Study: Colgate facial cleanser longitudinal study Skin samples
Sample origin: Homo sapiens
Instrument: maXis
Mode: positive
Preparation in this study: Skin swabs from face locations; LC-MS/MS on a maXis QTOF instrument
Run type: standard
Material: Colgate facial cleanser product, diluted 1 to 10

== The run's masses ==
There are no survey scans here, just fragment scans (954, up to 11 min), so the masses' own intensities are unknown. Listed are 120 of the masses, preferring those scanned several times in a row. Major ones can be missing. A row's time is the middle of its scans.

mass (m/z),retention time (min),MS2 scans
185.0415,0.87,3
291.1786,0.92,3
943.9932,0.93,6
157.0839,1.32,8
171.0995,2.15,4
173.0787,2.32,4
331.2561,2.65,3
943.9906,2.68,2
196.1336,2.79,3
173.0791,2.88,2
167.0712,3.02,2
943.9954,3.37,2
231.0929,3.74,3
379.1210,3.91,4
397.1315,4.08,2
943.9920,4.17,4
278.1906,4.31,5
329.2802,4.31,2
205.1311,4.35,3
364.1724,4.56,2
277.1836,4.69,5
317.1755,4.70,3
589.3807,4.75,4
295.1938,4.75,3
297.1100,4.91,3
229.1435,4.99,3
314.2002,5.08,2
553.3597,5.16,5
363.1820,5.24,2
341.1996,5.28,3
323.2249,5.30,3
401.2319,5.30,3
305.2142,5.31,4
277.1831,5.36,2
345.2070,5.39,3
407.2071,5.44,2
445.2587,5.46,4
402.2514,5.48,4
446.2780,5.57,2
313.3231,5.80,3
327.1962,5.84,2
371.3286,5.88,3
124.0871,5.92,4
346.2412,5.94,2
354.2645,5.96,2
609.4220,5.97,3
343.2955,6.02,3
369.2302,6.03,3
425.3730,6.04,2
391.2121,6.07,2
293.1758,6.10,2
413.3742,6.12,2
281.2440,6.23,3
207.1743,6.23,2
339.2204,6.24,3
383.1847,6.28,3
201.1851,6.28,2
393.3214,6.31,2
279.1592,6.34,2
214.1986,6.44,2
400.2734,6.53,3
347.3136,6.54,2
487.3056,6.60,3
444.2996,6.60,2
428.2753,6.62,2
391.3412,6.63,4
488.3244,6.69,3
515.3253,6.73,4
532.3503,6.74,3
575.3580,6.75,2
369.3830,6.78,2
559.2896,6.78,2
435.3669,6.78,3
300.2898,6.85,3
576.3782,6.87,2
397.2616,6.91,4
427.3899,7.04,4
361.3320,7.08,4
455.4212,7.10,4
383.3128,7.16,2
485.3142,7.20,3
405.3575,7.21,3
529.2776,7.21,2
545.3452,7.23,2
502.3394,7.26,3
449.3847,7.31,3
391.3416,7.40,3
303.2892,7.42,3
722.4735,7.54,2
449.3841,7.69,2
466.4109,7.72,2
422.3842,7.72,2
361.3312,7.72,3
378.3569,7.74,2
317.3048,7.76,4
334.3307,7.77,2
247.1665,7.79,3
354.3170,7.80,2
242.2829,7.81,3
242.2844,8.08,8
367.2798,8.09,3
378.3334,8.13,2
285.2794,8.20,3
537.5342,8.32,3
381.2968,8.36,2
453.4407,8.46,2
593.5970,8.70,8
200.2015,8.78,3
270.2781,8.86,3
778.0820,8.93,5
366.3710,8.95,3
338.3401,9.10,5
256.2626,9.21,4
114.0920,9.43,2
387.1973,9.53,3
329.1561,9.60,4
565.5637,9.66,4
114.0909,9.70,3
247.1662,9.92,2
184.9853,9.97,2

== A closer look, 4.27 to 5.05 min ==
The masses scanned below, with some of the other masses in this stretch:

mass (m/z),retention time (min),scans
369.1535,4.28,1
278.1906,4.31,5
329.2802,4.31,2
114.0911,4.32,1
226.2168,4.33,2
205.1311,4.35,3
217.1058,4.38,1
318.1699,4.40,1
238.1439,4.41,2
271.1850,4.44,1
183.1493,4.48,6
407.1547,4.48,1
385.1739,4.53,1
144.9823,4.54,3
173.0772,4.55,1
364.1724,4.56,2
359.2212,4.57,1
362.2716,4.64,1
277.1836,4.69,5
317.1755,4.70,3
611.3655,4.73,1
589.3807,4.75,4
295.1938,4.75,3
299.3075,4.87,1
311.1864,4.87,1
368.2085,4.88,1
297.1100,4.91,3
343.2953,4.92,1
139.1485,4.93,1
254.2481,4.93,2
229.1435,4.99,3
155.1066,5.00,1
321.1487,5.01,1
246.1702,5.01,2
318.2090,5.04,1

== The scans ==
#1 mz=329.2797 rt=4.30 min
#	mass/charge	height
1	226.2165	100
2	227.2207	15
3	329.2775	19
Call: Ion formula C18H37N2O3+; adduct and structure open.
Assigned peaks: m/z 226.2165 C14H28NO+ | m/z 329.2775 C18H37N2O3+ (precursor)
Candidates, with the chance of each: carboxymethyl-[2-(dodecanoylamino)ethyl]-dimethylazanium, CCCCCCCCCCCC(=O)NCC[N+](C)(C)CC(=O)[O-] as [M+H]+ 25% | carboxymethyl-dimethyl-[3-(undecanoylamino)propyl]azanium, CCCCCCCCCCC(=O)NCCC[N+](C)(C)CC(=O)O as [M]+ 8% | something else 67%

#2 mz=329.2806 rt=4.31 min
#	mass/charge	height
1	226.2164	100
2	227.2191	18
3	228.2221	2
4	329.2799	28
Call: Ion formula C18H37N2O3+; adduct and structure open.
Assigned peaks: m/z 226.2164 C14H28NO+ | m/z 329.2799 C18H37N2O3+ (precursor)
Candidates, with the chance of each: carboxymethyl-[2-(dodecanoylamino)ethyl]-dimethylazanium, CCCCCCCCCCCC(=O)NCC[N+](C)(C)CC(=O)[O-] as [M+H]+ 25% | carboxymethyl-dimethyl-[3-(undecanoylamino)propyl]azanium, CCCCCCCCCCC(=O)NCCC[N+](C)(C)CC(=O)O as [M]+ 8% | something else 67%

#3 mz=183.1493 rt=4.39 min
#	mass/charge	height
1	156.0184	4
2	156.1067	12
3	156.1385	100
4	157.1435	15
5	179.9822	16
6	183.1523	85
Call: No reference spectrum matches. Formula candidates: C10H19N2O+ 0.18. Neutral losses: HCN to 156.1385.

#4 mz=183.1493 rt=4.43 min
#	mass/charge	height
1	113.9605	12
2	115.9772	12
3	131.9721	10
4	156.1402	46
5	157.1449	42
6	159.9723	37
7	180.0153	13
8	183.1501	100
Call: Ion formula probably C10H19N2O+.

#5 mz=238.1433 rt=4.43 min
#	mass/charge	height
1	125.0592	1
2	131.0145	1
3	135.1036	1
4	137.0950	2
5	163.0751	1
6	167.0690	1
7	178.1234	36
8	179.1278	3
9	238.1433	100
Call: Ion C13H20NO3+, likely [M+H]+ of C13H19NO3; structure open.
Assigned peaks: m/z 137.0950 C9H13O+ | m/z 178.1234 C11H16NO+ loss of C2H4O2 | m/z 238.1433 C13H20NO3+ (precursor)

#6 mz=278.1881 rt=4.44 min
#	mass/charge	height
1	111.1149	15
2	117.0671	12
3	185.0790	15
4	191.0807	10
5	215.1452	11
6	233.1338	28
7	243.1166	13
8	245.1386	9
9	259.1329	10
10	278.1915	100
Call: Ion formula probably C20H24N+. A better scan would help confirm this.

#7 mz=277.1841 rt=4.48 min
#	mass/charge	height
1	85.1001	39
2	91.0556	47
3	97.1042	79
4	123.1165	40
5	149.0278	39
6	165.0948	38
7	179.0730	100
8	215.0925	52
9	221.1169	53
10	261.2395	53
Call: Ion formula probably C14H29O3S+. A better scan would help confirm this. Much of the strong signal is not assigned to this ion.

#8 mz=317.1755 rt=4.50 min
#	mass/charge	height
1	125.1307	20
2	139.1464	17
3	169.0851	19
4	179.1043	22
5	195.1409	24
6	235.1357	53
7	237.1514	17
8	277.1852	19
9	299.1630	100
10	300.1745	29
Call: Ion formula probably C19H25O4+. A better scan would help confirm this. Much of the strong signal is not assigned to this ion.

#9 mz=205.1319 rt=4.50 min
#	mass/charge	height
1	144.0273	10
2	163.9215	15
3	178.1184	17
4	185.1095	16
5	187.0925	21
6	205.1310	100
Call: Ion formula probably C10H18N2NaO+. This ion alone may not settle the call.

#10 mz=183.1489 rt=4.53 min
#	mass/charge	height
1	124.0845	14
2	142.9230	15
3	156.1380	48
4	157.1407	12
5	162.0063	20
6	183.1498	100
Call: Ion C10H19N2O+, likely [M+H]+ of C10H18N2O; structure open.

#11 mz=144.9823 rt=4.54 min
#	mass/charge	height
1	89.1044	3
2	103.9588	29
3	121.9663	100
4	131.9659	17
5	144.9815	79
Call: Ion formula probably C5H2N2NaS+. A better scan would help confirm this. Much of the strong signal is not assigned to this ion.

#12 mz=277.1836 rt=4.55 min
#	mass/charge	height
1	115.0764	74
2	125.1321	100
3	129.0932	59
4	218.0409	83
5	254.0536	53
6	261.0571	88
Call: Ion formula probably C14H29O3S+. A better scan would help confirm this.

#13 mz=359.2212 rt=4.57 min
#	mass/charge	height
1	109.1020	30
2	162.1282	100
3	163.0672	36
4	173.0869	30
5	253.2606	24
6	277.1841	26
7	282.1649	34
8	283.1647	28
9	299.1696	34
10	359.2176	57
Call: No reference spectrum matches. No formula scored well. Low-mass fragments fit 162.1282 C11H16N+, 109.1020 C8H13+.

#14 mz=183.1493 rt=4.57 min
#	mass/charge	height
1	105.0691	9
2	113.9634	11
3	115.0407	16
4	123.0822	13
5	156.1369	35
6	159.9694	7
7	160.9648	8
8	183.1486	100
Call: Ion formula probably C10H19N2O+. A better scan would help confirm this.

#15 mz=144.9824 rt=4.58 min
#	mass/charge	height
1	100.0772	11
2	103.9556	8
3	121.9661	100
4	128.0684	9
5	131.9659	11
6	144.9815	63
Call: Ion formula probably C5H2N2NaS+. A better scan would help confirm this. Much of the strong signal is not assigned to this ion.

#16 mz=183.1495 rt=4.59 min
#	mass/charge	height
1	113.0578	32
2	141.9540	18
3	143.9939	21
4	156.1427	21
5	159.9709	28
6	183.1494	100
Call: Ion formula probably C10H19N2O+. A better scan would help confirm this.

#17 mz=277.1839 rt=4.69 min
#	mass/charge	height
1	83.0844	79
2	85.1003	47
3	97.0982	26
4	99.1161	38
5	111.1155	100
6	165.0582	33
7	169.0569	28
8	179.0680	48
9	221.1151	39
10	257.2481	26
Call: Ion formula probably C14H29O3S+.
Assigned peaks: m/z 83.0844 C6H11+ | m/z 85.1003 C6H13+ | m/z 99.1161 C7H15+ | m/z 111.1155 C8H15+ | m/z 165.0582 C6H13O3S+
Candidates, with the chance of each: sodium-tetradecyl-sulfate, CCCCC(CC)CCC(CC(C)C)OS(=O)(=O)O as [M+H-H2O]+ 11% | 4,4-bis(2-methylpropyl)cyclohexane-1-sulfonic acid, CC(C)CC1(CC(C)C)CCC(S(=O)(=O)O)CC1 as [M+H]+ 4% | something else 85%

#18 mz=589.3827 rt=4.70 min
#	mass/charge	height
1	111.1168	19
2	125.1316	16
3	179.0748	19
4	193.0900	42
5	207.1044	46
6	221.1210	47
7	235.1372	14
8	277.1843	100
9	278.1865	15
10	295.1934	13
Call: Ion formula C28H61O8S2+; adduct and structure open.
Assigned peaks: m/z 111.1168 C8H15+ | m/z 125.1316 C9H17+ | m/z 179.0748 C7H15O3S+ | m/z 193.0900 C8H17O3S+ | m/z 207.1044 C9H19O3S+ | m/z 221.1210 C10H21O3S+ | m/z 235.1372 C11H23O3S+ | m/z 277.1843 C14H29O3S+ | m/z 295.1934 C14H31O4S+

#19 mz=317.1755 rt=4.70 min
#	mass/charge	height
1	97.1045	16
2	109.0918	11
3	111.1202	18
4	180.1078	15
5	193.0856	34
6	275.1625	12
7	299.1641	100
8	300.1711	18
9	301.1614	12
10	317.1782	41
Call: Ion formula probably C19H25O4+. A better scan would help confirm this.
Assigned peaks: m/z 193.0856 C11H13O3+ | m/z 275.1625 C17H23O3+ loss of C2H2O | m/z 299.1641 C19H23O3+ loss of H2O

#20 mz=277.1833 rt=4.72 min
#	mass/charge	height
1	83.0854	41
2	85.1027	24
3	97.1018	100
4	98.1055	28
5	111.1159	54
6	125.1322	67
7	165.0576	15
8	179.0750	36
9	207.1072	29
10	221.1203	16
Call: Ion formula C14H29O3S+; adduct and structure open.
Assigned peaks: m/z 83.0854 C6H11+ | m/z 97.1018 C7H13+ | m/z 111.1159 C8H15+ | m/z 125.1322 C9H17+ | m/z 165.0576 C6H13O3S+ | m/z 221.1203 C10H21O3S+ loss of C4H8

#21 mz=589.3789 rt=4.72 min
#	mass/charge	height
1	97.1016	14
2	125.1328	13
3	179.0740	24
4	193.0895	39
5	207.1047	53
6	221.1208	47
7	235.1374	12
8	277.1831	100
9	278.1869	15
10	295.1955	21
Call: Ion formula C28H61O8S2+; adduct and structure open.
Assigned peaks: m/z 97.1016 C7H13+ | m/z 125.1328 C9H17+ | m/z 179.0740 C7H15O3S+ | m/z 193.0895 C8H17O3S+ | m/z 207.1047 C9H19O3S+ | m/z 221.1208 C10H21O3S+ | m/z 235.1374 C11H23O3S+ | m/z 277.1831 C14H29O3S+ | m/z 295.1955 C14H31O4S+

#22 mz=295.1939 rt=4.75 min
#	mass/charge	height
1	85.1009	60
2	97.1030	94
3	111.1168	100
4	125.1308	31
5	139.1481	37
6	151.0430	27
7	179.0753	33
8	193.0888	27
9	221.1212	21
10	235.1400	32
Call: Ion C14H31O4S+, likely [M+H]+ of C14H30O4S; structure open.
Assigned peaks: m/z 85.1009 C6H13+ | m/z 111.1168 C8H15+ | m/z 139.1481 C10H19+ | m/z 151.0430 C5H11O3S+ | m/z 193.0888 C8H17O3S+ | m/z 221.1212 C10H21O3S+ loss of C4H10O

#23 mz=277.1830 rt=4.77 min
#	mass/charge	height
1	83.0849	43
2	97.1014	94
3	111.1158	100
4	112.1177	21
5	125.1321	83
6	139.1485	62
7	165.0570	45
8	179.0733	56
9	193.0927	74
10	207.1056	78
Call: Elutes with scan 22, and the two masses fit one molecule, C14H30O4S, as [M+H]+ there and [M+H-H2O]+ here. The ion is then C14H29O3S+.
Assigned peaks: m/z 83.0849 C6H11+ | m/z 97.1014 C7H13+ | m/z 111.1158 C8H15+ | m/z 125.1321 C9H17+ | m/z 139.1485 C10H19+ | m/z 165.0570 C6H13O3S+ | m/z 179.0733 C7H15O3S+ loss of C7H14 | m/z 207.1056 C9H19O3S+ loss of C5H10

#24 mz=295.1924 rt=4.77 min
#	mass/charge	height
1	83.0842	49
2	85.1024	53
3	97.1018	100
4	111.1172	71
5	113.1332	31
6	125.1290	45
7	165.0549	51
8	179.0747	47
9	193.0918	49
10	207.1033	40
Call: Ion C14H31O4S+, likely [M+H]+ of C14H30O4S; structure open.
Assigned peaks: m/z 83.0842 C6H11+ | m/z 97.1018 C7H13+ | m/z 111.1172 C8H15+ | m/z 113.1332 C8H17+ | m/z 179.0747 C7H15O3S+ | m/z 207.1033 C9H19O3S+ loss of C5H12O

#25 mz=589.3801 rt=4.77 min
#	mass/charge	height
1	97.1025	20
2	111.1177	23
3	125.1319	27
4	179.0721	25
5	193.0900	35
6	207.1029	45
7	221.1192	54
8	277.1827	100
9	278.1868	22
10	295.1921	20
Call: Comes out with scan 22, and together they fit one molecule, C14H30O4S, as [M+H]+ there and [2M+H]+ here. That would make the ion C28H61O8S2+.
Assigned peaks: m/z 111.1177 C8H15+ | m/z 125.1319 C9H17+ | m/z 179.0721 C7H15O3S+ | m/z 193.0900 C8H17O3S+ | m/z 221.1192 C10H21O3S+ | m/z 277.1827 C14H29O3S+

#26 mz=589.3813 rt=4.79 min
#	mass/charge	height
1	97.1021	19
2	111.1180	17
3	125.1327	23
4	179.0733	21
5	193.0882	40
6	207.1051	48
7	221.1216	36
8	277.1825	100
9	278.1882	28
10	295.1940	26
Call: Appears at about the same time as scan 22, and the two masses fit one molecule, C14H30O4S, as [M+H]+ there and [2M+H]+ here. The ion is then C28H61O8S2+.
Assigned peaks: m/z 97.1021 C7H13+ | m/z 125.1327 C9H17+ | m/z 179.0733 C7H15O3S+ | m/z 193.0882 C8H17O3S+ | m/z 207.1051 C9H19O3S+ | m/z 221.1216 C10H21O3S+ | m/z 277.1825 C14H29O3S+ | m/z 295.1940 C14H31O4S+

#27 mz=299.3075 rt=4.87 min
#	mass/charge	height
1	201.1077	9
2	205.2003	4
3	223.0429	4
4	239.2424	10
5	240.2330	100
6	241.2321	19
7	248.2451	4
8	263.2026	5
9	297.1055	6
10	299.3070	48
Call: Ion formula probably C18H39N2O+. A better scan would help confirm this.
Assigned peaks: m/z 240.2330 C15H30NO+ loss of C3H9N | m/z 299.3070 C18H39N2O+ (precursor)
Candidates for C18H39N2O [M]+, with the chance of each: 3-(dodecanoylamino)propyl-trimethylazanium, CCCCCCCCCCCC(=O)NCCC[N+](C)(C)C 33% | something else 67%

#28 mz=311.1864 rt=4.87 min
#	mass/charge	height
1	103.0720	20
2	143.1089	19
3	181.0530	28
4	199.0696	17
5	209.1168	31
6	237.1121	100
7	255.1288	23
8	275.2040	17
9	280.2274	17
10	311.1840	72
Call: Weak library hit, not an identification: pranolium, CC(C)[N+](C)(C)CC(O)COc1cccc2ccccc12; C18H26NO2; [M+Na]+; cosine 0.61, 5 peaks. Formula candidates: C17H27O5+ 0.11.

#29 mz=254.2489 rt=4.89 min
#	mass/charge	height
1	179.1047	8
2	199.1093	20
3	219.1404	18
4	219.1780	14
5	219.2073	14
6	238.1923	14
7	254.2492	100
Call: Ion formula probably C16H32NO+. A better scan would help confirm this.

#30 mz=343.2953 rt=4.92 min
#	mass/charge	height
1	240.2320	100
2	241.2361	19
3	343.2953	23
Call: Ion formula C19H39N2O3+; adduct and structure open. Class: Carboxylic acids and derivatives.
Assigned peaks: m/z 240.2320 C15H30NO+ | m/z 343.2953 C19H39N2O3+ (precursor)

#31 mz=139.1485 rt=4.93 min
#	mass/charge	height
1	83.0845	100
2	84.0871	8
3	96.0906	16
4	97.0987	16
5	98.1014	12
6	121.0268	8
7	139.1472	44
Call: Ion formula probably C10H19+. May be an in-source fragment.
Assigned peaks: m/z 83.0845 C6H11+ loss of C4H8 | m/z 139.1472 C10H19+ (precursor)

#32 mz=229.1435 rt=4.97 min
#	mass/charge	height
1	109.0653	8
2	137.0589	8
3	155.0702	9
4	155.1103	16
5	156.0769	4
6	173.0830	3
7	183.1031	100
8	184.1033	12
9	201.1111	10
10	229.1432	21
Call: Ion formula probably C12H21O4+. This ion alone may not settle the call.

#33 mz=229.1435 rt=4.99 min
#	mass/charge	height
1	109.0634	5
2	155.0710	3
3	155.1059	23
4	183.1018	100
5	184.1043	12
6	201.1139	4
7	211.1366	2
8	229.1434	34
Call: Ion formula C12H21O4+; adduct and structure open.
Assigned peaks: m/z 109.0634 C7H9O+ | m/z 155.1059 C9H15O2+ loss of C3H6O2 | m/z 183.1018 C10H15O3+ loss of C2H6O | m/z 229.1434 C12H21O4+ (precursor)

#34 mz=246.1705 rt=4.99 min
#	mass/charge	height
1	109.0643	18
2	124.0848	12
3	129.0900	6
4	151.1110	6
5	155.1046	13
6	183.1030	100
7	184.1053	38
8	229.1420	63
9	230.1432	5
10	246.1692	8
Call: Ion formula probably C12H24NO4+.

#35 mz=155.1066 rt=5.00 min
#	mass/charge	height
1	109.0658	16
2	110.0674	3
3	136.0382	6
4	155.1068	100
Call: Ion C9H15O2+, likely [M+H]+ of C9H14O2; structure open.
Assigned peaks: m/z 109.0658 C7H9O+ loss of C2H6O | m/z 155.1068 C9H15O2+ (precursor)

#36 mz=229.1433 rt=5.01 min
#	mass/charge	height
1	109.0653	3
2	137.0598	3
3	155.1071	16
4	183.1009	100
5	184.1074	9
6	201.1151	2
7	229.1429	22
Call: Ion C12H21O4+, likely [M+H]+ of C12H20O4; structure open.
Assigned peaks: m/z 155.1071 C9H15O2+ loss of C3H6O2 | m/z 183.1009 C10H15O3+ loss of C2H6O | m/z 229.1429 C12H21O4+ (precursor)

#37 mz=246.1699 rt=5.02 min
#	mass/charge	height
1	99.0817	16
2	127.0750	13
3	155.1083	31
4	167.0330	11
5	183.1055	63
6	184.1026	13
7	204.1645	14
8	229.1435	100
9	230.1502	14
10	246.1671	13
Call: Comes out with scan 36, and together they fit one molecule, C12H20O4, as [M+H]+ there and [M+NH4]+ here. So this ion is probably C12H24NO4+.

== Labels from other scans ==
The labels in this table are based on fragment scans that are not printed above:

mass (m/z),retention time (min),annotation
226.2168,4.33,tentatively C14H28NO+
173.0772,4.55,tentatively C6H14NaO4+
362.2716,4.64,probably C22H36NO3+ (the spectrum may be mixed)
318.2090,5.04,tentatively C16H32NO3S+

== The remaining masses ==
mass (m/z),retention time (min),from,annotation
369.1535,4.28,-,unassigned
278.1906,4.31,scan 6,tentatively C20H24N+
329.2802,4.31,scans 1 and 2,C18H37N2O3+
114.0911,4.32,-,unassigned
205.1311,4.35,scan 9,tentatively C10H18N2NaO+
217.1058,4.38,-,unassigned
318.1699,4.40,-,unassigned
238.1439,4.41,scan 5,probably C13H19NO3 [M+H]+
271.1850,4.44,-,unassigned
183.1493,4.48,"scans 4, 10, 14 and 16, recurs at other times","probably C10H18N2O [M+H]+ (perhaps background, or a peak's tail)"
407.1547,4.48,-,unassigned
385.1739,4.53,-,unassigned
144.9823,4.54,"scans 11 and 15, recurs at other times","tentatively C5H2N2NaS+ (the spectrum may be mixed) (perhaps background, or a peak's tail)"
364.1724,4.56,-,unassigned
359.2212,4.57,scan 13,unassigned
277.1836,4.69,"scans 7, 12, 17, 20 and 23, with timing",probably [M+H-H2O]+ of the molecule that gives 295.1938 (C14H30O4S)
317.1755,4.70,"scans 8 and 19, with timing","tentatively C19H25O4+ (the spectrum may be mixed), though it may just be [M+Na]+ of the molecule that gives 295.1938 (C14H30O4S)"
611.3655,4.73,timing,probably [2M+Na]+ of the molecule that gives 295.1938 (C14H30O4S)
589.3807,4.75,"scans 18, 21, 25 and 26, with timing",probably [2M+H]+ of the molecule that gives 295.1938 (C14H30O4S)
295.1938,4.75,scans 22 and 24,probably C14H30O4S [M+H]+
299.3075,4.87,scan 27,tentatively C18H39N2O+
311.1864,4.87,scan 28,unassigned
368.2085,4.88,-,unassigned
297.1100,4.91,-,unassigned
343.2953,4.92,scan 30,C19H39N2O3+
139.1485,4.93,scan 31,tentatively C10H19+
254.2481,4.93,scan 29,tentatively C16H32NO+
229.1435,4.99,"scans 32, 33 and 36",probably C12H20O4 [M+H]+
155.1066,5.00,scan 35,probably C9H14O2 [M+H]+
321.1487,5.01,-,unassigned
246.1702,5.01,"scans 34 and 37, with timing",probably [M+NH4]+ of the molecule that gives 229.1435 (C12H20O4)

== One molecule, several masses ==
- At 4.75 min, 4 masses probably come from one molecule, C14H30O4S: 295.1938 [M+H]+, 277.1836 [M+H-H2O]+, 589.3807 [2M+H]+ and 611.3655 [2M+Na]+.
- At 4.99 min, 2 masses probably come from one molecule, C12H20O4: 229.1435 [M+H]+ and 246.1702 [M+NH4]+.